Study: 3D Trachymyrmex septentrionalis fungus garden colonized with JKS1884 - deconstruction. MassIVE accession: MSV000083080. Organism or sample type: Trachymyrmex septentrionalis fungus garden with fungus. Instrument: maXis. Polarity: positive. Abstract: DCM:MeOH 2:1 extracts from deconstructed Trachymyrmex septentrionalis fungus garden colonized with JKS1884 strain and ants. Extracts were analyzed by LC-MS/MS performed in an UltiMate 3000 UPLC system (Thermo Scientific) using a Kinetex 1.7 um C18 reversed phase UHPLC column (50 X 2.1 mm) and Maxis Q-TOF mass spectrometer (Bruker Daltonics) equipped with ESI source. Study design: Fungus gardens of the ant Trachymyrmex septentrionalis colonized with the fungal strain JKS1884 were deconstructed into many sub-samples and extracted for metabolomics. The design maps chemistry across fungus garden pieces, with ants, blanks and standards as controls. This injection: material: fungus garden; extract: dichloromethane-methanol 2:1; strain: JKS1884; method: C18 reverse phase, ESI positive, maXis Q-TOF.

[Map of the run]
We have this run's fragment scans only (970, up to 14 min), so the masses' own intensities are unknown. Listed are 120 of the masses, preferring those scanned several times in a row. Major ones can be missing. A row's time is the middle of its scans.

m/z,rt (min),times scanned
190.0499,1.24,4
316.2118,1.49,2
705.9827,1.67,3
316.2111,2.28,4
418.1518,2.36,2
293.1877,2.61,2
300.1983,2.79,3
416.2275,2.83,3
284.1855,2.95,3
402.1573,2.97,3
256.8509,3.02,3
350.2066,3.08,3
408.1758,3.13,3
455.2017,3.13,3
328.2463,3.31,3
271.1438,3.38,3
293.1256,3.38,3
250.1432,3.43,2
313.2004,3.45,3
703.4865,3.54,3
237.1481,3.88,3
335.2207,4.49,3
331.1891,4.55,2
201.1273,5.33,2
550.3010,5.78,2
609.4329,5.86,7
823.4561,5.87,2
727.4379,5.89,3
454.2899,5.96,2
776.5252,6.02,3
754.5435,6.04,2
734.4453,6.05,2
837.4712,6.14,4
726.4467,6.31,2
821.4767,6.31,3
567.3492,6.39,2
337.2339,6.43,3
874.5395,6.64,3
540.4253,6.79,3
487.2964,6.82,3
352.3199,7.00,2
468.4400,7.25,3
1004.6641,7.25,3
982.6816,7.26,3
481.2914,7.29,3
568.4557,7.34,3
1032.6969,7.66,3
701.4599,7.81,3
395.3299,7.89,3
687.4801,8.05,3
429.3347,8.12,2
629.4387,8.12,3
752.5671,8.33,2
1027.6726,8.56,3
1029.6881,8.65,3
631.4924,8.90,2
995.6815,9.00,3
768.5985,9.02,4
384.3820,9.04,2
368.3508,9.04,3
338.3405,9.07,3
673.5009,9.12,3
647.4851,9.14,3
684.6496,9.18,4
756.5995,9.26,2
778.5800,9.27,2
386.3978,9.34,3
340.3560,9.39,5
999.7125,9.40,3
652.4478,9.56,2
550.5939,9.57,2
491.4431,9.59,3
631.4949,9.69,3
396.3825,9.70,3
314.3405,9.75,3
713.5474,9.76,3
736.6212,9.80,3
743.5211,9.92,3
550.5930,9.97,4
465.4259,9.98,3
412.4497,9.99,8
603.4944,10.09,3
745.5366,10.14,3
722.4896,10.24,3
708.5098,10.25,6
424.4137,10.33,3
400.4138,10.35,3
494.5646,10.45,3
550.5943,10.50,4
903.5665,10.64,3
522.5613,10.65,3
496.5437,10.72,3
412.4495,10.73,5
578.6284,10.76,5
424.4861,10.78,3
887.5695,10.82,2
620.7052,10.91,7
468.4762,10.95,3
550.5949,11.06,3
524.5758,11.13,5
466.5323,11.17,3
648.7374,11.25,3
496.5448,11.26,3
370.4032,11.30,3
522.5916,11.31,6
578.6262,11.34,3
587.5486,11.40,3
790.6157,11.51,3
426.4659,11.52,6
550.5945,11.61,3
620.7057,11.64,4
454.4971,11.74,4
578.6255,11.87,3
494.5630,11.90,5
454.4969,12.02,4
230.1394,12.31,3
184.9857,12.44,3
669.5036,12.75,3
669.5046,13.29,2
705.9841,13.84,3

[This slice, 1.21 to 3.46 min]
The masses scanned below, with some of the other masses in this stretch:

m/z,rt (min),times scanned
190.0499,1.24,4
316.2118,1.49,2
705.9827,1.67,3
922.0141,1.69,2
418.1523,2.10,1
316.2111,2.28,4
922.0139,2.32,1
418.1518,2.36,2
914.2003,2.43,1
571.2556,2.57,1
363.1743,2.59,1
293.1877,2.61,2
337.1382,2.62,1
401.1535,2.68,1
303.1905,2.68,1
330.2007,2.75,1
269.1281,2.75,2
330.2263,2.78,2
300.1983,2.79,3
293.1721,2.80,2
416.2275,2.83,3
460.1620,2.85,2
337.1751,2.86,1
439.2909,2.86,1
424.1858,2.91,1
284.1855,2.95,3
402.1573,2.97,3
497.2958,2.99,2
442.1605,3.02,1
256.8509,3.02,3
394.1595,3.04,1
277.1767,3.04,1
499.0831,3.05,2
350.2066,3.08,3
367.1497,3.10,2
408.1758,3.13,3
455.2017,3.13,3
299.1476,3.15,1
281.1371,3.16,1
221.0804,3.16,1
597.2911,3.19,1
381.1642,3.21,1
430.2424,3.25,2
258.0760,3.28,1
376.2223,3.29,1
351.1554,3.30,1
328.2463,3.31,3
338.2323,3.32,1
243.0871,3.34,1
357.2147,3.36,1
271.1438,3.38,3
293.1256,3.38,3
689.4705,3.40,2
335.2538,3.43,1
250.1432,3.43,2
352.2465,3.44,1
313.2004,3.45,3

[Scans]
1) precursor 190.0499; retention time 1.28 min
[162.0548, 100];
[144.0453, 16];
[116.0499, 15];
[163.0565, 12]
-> Mass differences fit CO to 162.0548, CH2O2 to 144.0453, C2H2O3 to 116.0499. Ranked ion formulas (unconfirmed): C10H8NO3+ 0.96. Top candidate: [M+H]+ of C10H7NO3. If C10H8NO3+: fragments: 162.0548 C9H8NO2+, 144.0453 C9H6NO+, 116.0499 C8H6N+. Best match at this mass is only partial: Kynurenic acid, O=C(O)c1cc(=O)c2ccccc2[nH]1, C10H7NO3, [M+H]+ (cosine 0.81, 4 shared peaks).

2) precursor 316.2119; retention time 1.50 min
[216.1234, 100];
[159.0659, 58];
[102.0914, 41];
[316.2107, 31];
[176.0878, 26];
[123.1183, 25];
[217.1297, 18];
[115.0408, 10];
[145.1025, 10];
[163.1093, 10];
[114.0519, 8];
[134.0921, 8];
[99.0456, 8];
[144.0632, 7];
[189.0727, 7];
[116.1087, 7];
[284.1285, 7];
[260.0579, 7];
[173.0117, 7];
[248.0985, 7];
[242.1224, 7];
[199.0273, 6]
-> Tentatively COC(=O)CCC(=O)OCCN1C(C)(C)CC(O)CC1(C)C (C16H29NO5, [M+H]+). Likely class: Fatty Acyls. A better scan would help confirm this.
Possible structures for C16H29NO5 [M+H]+ (probability):
- COC(=O)CCC(=O)OCCN1C(C)(C)CC(O)CC1(C)C (67%)
- C=C(CC(=O)OC)OOCCN1C(C)(C)CC(O)CC1(C)C (3%)
- something else (30%)
Peak assignments:
- 316.2107 = precursor
- 216.1234 = C10H18NO4+ (loss of C6H12O)
- 159.0659 = C7H11O4+ (loss of C9H19NO)
- 102.0914 = C5H12NO+

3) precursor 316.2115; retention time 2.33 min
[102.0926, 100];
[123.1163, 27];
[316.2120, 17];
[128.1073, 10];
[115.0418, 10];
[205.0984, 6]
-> The ion is C16H30NO5+. A better scan would help confirm this.

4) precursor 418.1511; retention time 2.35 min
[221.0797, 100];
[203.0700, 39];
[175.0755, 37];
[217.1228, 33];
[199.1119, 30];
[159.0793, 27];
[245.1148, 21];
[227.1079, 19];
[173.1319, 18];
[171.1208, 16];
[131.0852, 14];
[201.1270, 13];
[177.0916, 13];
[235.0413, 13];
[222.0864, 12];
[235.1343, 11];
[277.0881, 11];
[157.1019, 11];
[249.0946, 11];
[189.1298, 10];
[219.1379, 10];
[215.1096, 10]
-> By mass alone: 157.1019 C12H13+, 131.0852 C10H11+. Formula: undetermined. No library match.

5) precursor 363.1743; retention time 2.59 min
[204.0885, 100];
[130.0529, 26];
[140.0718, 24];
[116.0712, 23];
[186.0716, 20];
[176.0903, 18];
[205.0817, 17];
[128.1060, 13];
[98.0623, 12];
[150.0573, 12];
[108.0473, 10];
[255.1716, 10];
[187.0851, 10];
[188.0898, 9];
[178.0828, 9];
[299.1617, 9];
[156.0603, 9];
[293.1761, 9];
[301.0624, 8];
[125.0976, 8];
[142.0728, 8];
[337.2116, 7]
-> Ion formula probably C15H27N2O8+. A better scan would help confirm this.

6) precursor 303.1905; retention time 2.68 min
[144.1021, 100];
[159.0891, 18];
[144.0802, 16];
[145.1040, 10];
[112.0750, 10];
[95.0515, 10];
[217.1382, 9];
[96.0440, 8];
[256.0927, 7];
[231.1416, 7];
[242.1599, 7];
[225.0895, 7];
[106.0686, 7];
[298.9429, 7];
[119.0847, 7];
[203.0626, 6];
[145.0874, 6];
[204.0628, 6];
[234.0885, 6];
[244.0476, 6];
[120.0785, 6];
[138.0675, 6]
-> Ion formula probably C14H27N2O5+.
Peak assignments:
- 144.1021 = C7H14NO2+ (loss of C7H13NO3)
- 144.0802 = C10H10N+
- 112.0750 = C6H10NO+ (loss of C8H17NO4)
- 96.0440 = C5H6NO+

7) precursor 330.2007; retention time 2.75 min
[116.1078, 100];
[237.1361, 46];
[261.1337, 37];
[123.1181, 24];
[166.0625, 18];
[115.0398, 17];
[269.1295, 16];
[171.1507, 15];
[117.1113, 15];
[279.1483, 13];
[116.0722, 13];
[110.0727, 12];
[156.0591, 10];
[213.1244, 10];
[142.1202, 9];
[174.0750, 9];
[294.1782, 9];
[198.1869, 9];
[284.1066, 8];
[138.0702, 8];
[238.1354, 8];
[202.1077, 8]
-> By mass alone: 116.1078 C6H14NO+, 115.0398 C5H7O3+. Formula: undetermined. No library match.

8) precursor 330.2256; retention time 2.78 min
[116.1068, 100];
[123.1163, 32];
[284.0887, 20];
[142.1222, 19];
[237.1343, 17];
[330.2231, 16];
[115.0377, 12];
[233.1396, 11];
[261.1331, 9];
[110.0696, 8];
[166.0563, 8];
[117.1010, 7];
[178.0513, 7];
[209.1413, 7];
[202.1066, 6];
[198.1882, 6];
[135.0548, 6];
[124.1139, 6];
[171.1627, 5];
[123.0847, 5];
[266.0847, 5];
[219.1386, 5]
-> C17H32NO5+; most likely C17H31NO5 as [M+H]+. No structure assigned. A better scan would help confirm this.
Peak assignments:
- 233.1396 = C11H21O5+ (loss of C6H11N)
- 219.1386 = C14H19O2+
- 202.1066 = C9H16NO4+ (loss of C8H16O)
- 142.1222 = C8H16NO+ (loss of C9H16O4)
- 123.1163 = C9H15+
- 116.1068 = C6H14NO+

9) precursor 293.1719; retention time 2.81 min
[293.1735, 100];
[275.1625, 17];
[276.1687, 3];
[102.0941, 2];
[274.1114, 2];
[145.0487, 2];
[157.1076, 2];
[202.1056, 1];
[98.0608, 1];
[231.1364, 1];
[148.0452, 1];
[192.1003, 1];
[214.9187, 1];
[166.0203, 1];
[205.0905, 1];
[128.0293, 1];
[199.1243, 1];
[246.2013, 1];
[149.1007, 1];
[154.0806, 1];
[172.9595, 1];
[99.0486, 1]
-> Ion formula probably C15H26NaO4+.
Peak assignments:
- 293.1735 = precursor
- 275.1625 = C15H24NaO3+ (loss of H2O)
- 231.1364 = C13H20NaO2+ (loss of C2H6O2)

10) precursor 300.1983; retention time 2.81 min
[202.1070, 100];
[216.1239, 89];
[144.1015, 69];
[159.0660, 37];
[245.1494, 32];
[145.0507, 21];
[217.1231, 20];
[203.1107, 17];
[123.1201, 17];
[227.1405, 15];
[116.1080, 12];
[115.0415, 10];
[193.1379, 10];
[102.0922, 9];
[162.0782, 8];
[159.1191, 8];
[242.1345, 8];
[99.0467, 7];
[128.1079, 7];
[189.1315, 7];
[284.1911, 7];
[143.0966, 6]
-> By mass alone: 128.1079 C7H14NO+, 116.1080 C6H14NO+, 102.0922 C5H12NO+. Formula: undetermined. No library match.

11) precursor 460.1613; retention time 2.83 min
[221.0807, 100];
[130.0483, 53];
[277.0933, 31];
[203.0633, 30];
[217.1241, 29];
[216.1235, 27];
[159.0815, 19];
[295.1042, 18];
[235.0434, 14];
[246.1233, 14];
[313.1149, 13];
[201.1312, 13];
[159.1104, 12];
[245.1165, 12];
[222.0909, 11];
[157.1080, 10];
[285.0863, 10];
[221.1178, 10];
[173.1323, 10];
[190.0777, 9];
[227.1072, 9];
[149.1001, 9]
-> By mass alone: 173.1323 C13H17+, 157.1080 C6H13N4O+. Formula: undetermined. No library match.

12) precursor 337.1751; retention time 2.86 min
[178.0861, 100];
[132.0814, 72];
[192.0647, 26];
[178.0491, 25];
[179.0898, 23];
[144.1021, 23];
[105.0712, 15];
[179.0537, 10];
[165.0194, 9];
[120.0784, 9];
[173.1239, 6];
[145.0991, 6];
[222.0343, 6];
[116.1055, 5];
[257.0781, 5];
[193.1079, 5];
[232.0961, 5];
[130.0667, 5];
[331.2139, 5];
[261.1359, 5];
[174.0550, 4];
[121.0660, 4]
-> Ion formula probably C17H25N2O5+. A better scan would help confirm this.
Possible structures for C17H24N2O5 [M+H]+ (probability):
- CC(C)CC(NC(=O)C(Cc1ccccc1)NCC(=O)O)C(=O)O (27%)
- something else (73%)
Peak assignments:
- 232.0961 = C13H14NO3+ (loss of C4H11NO2)
- 193.1079 = C8H17O5+ (loss of C9H8N2)
- 178.0861 = C10H12NO2+ (loss of C7H13NO3)
- 174.0550 = C10H8NO2+ (loss of C7H17NO3)
- 165.0194 = C8H5O4+ (loss of C9H20N2O)
- 144.1021 = C7H14NO2+ (loss of C10H11NO3)
- 132.0814 = C9H10N+
- 121.0660 = C8H9O+

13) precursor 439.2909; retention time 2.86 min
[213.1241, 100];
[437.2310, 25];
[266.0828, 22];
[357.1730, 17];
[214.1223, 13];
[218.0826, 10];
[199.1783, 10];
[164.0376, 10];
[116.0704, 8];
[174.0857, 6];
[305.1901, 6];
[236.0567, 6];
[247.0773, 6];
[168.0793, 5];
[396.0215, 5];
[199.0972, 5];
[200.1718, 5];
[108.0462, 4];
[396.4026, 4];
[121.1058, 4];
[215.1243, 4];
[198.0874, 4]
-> Ion formula probably C22H39N4O5+.
Possible structures for C22H38N4O5 [M+H]+ (probability):
- CCC(C)C(N)C(=O)NC(CC(C)C)C(=O)N1CCCC1C(=O)N1CCCC1C(=O)O (20%)
- CCC(C)C(NC(=O)C(N)CC(C)C)C(=O)N1CCCC1C(=O)N1CCCC1C(=O)O (in silico) (3%)
- CCC(C)C(N)C(=O)NC(C(=O)N1CCCC1C(=O)N1CCCC1C(=O)O)C(C)CC (in silico) (3%)
- something else (74%)
Peak assignments:
- 236.0567 = C11H10NO5+
- 218.0826 = C12H12NO3+
- 214.1223 = C14H16NO+
- 213.1241 = C10H17N2O3+
- 198.0874 = C8H12N3O3+
- 116.0704 = C5H10NO2+

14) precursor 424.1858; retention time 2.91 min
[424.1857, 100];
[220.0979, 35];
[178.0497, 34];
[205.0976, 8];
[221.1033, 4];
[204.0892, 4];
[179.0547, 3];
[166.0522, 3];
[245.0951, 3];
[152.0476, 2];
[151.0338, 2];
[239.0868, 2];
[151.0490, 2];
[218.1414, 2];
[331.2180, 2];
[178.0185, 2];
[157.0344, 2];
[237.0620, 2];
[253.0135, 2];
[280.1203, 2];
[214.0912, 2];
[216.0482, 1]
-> C23H26N3O5+; most likely C23H25N3O5 as [M+H]+. No structure assigned.
Peak assignments:
- 424.1857 = precursor
- 220.0979 = C12H14NO3+
- 205.0976 = C11H13N2O2+
- 204.0892 = C11H12N2O2+•
- 178.0497 = C9H8NO3+

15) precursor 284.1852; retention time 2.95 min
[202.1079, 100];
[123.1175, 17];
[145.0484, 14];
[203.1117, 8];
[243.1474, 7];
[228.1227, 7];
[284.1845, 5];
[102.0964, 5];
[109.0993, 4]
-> Ion formula probably C15H26NO4+. A better scan would help confirm this.
Peak assignments:
- 284.1845 = precursor
- 228.1227 = C11H18NO4+ (loss of C4H8)
- 202.1079 = C9H16NO4+ (loss of C6H10)
- 123.1175 = C9H15+ (loss of C6H11NO4)

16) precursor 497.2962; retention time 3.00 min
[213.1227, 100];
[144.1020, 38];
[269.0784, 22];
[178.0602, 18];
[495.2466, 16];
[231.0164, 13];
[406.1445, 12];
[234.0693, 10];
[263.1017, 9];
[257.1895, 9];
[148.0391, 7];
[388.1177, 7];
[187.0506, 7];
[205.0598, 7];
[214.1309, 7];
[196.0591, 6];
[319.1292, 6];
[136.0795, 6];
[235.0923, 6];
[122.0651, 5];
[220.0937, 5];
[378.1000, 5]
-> C24H41N4O7+; most likely C24H40N4O7 as [M+H]+. No structure assigned. Likely class: Polypeptides. A better scan would help confirm this.
Peak assignments:
- 269.0784 = C11H13N2O6+
- 263.1017 = C13H15N2O4+
- 257.1895 = C18H25O+
- 235.0923 = C8H15N2O6+
- 234.0693 = C16H10O2+•
- 220.0937 = C7H14N3O5+
- 213.1227 = C10H17N2O3+
- 187.0506 = C10H7N2O2+
- 148.0391 = C8H6NO2+
- 144.1020 = C7H14NO2+

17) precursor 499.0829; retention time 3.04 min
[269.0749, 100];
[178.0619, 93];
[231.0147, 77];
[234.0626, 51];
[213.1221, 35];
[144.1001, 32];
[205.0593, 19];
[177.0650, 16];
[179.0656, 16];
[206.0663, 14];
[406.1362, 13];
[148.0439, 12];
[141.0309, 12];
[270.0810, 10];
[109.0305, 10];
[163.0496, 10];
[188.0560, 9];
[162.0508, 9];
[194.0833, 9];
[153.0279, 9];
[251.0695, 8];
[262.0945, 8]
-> Likely calcium adduct ion: CaC16H24N2O12Na+.

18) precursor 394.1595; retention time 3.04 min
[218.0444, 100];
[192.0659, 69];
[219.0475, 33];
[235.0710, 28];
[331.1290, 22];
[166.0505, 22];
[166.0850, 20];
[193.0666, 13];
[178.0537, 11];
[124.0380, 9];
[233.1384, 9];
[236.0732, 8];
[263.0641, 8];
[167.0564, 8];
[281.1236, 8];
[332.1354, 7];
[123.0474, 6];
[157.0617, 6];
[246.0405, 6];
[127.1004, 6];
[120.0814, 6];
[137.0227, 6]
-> By mass alone: 120.0814 C8H10N+. Formula: undetermined. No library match.

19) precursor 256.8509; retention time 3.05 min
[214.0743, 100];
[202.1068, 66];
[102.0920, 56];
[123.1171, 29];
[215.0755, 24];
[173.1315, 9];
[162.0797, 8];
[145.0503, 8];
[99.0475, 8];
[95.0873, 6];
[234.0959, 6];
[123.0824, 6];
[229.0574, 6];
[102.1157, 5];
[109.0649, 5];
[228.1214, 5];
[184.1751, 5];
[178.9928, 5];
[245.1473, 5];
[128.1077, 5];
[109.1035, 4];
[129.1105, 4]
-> Formula: undetermined. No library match.

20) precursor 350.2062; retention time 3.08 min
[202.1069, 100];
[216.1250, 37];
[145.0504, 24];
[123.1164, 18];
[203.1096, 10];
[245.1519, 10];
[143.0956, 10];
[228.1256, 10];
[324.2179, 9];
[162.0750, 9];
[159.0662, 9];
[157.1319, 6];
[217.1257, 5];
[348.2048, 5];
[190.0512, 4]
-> Ion formula probably C18H28N3O4+. A better scan would help confirm this.
Peak assignments:
- 245.1519 = C14H19N3O+•
- 216.1250 = C13H16N2O+•
- 202.1069 = C9H16NO4+ (loss of C9H12N2)
- 190.0512 = C10H8NO3+ (loss of C8H20N2O)
- 159.0662 = C7H11O4+ (loss of C11H17N3)
- 145.0504 = C6H9O4+
- 123.1164 = C9H15+

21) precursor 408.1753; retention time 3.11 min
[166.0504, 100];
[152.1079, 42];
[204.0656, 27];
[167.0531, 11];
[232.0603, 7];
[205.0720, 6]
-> Ion formula probably C19H26N3O7+.
Peak assignments:
- 232.0603 = C12H10NO4+ (loss of C7H16N2O3)
- 205.0720 = C8H13O6+
- 204.0656 = C11H10NO3+
- 166.0504 = C8H8NO3+
- 152.1079 = C9H14NO+

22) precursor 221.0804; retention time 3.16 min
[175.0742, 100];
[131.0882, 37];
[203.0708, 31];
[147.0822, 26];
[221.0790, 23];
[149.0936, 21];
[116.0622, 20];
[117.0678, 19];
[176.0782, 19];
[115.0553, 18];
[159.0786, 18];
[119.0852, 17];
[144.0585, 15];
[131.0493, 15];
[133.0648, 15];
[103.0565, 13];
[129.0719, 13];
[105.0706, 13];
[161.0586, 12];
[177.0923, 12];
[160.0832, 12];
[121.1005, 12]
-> The ion is C12H13O4+.

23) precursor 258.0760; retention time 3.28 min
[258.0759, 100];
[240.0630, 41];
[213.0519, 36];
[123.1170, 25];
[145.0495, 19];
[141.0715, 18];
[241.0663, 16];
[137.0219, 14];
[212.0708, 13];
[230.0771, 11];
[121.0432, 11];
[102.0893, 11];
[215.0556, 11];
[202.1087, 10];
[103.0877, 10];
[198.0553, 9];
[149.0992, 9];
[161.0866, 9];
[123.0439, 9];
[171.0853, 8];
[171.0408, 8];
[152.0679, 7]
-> The ion is C14H12NO4+. A better scan would help confirm this.

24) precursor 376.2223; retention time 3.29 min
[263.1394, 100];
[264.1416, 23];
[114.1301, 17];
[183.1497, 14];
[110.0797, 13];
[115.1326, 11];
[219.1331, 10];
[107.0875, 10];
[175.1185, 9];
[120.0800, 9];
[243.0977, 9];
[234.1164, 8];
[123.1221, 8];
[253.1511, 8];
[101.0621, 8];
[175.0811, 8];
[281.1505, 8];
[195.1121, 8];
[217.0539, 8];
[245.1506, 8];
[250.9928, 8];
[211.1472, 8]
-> Ion formula probably C20H30N3O4+.
Possible structures for C20H29N3O4 [M+H]+ (probability):
- Ile-Pro-Phe, CCC(C)C(N)C(=O)N1CCCC1C(=O)NC(Cc1ccccc1)C(=O)O (19%)
- Leu-Pro-Phe, CC(C)CC(N)C(=O)N1CCCC1C(=O)NC(Cc1ccccc1)C(=O)O (18%)
- Ile-Phe-Pro, CCC(C)C(N)C(=O)NC(Cc1ccccc1)C(=O)N1CCCC1C(=O)O (6%)
- Leu-Phe-Pro, CC(C)CC(N)C(=O)NC(Cc1ccccc1)C(=O)N1CCCC1C(=O)O (5%)
- something else (52%)
Peak assignments:
- 281.1505 = C14H21N2O4+ (loss of C6H9N)
- 263.1394 = C14H19N2O3+ (loss of C6H11NO)
- 245.1506 = C11H21N2O4+ (loss of C9H9N)
- 195.1121 = C10H15N2O2+ (loss of C10H15NO2)
- 183.1497 = C10H19N2O+ (loss of C10H11NO3)

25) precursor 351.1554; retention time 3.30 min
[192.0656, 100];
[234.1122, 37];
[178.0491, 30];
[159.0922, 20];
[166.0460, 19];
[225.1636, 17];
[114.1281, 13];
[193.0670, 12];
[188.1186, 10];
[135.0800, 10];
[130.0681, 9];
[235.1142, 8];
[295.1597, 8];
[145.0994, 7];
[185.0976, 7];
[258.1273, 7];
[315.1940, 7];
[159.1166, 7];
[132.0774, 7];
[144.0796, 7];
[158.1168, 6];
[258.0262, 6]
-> Ion formula probably C17H23N2O6+.
Peak assignments:
- 234.1122 = C13H16NO3+ (loss of C4H7NO3)
- 192.0656 = C10H10NO3+ (loss of C7H13NO3)
- 159.1166 = C12H15+ (loss of C5H8N2O6)
- 159.0922 = C10H11N2+ (loss of C7H12O6)
- 135.0800 = C9H11O+
- 114.1281 = C7H16N+

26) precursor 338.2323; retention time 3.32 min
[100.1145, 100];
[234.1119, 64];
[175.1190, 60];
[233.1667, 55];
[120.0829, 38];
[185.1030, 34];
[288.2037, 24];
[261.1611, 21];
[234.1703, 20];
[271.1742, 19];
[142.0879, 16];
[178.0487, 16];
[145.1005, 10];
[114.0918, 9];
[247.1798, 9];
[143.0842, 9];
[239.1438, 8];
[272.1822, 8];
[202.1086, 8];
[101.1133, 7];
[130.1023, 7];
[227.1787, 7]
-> By mass alone: 114.0918 C6H12NO+. Formula: undetermined. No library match.

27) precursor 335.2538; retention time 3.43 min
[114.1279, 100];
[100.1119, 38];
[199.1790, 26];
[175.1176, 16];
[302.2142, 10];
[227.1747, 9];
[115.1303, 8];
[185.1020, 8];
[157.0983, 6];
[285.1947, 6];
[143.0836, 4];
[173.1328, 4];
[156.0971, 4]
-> By mass alone: 114.1279 C7H16N+, 100.1119 C6H14N+. Formula: undetermined. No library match.

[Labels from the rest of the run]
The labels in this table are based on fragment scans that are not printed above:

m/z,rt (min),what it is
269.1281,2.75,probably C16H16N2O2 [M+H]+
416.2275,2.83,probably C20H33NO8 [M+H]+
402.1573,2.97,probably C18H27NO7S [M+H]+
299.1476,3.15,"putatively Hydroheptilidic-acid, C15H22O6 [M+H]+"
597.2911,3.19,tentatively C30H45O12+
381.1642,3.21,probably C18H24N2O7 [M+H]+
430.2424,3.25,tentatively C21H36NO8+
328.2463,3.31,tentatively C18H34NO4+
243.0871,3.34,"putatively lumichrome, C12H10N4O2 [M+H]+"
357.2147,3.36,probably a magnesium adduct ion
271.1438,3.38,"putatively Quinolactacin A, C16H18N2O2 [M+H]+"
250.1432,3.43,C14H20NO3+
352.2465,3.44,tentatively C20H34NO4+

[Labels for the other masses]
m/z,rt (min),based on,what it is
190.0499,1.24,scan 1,unknown
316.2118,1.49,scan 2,"tentatively COC(=O)CCC(=O)OCCN1C(C)(C)CC(O)CC1(C)C, C16H29NO5 [M+H]+, usually a lab contaminant"
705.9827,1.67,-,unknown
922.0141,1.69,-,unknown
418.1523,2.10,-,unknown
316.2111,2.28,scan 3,probably C16H30NO5+
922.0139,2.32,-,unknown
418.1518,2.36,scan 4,unknown
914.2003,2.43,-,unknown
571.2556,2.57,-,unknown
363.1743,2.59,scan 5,tentatively C15H27N2O8+
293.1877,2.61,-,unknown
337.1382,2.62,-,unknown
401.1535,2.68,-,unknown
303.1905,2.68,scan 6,tentatively C14H27N2O5+
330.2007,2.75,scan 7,unknown
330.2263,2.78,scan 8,probably C17H31NO5 [M+H]+
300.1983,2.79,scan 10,unknown
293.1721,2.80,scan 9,tentatively C15H26NaO4+
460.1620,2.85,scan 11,unknown
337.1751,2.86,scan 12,tentatively C17H25N2O5+
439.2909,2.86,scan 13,tentatively C22H39N4O5+
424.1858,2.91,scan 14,probably C23H25N3O5 [M+H]+
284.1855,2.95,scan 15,tentatively C15H26NO4+
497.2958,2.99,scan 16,probably C24H40N4O7 [M+H]+
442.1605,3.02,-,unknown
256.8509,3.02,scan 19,unknown
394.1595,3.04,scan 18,unknown
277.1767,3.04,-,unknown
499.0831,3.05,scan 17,probably a calcium adduct ion
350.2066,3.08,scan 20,tentatively C18H28N3O4+
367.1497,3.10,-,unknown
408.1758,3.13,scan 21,tentatively C19H26N3O7+
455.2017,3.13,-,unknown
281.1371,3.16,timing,probably [M+H-H2O]+ of the molecule that gives 299.1476 (putatively Hydroheptilidic-acid)
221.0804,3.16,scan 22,probably C12H13O4+
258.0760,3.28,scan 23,probably C14H12NO4+
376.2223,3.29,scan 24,tentatively C20H30N3O4+
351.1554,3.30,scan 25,tentatively C17H23N2O6+
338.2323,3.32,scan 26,unknown
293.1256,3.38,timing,probably [M+Na]+ of the molecule that gives 271.1438 (putatively Quinolactacin A)
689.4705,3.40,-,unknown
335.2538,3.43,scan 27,unknown
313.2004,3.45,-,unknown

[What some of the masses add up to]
- At 3.15 min, 2 masses probably come from one molecule, putatively Hydroheptilidic-acid (C15H22O6): 299.1476 [M+H]+ and 281.1371 [M+H-H2O]+.
- At 3.38 min, 2 masses probably come from one molecule, putatively Quinolactacin A (C16H18N2O2): 271.1438 [M+H]+ and 293.1256 [M+Na]+.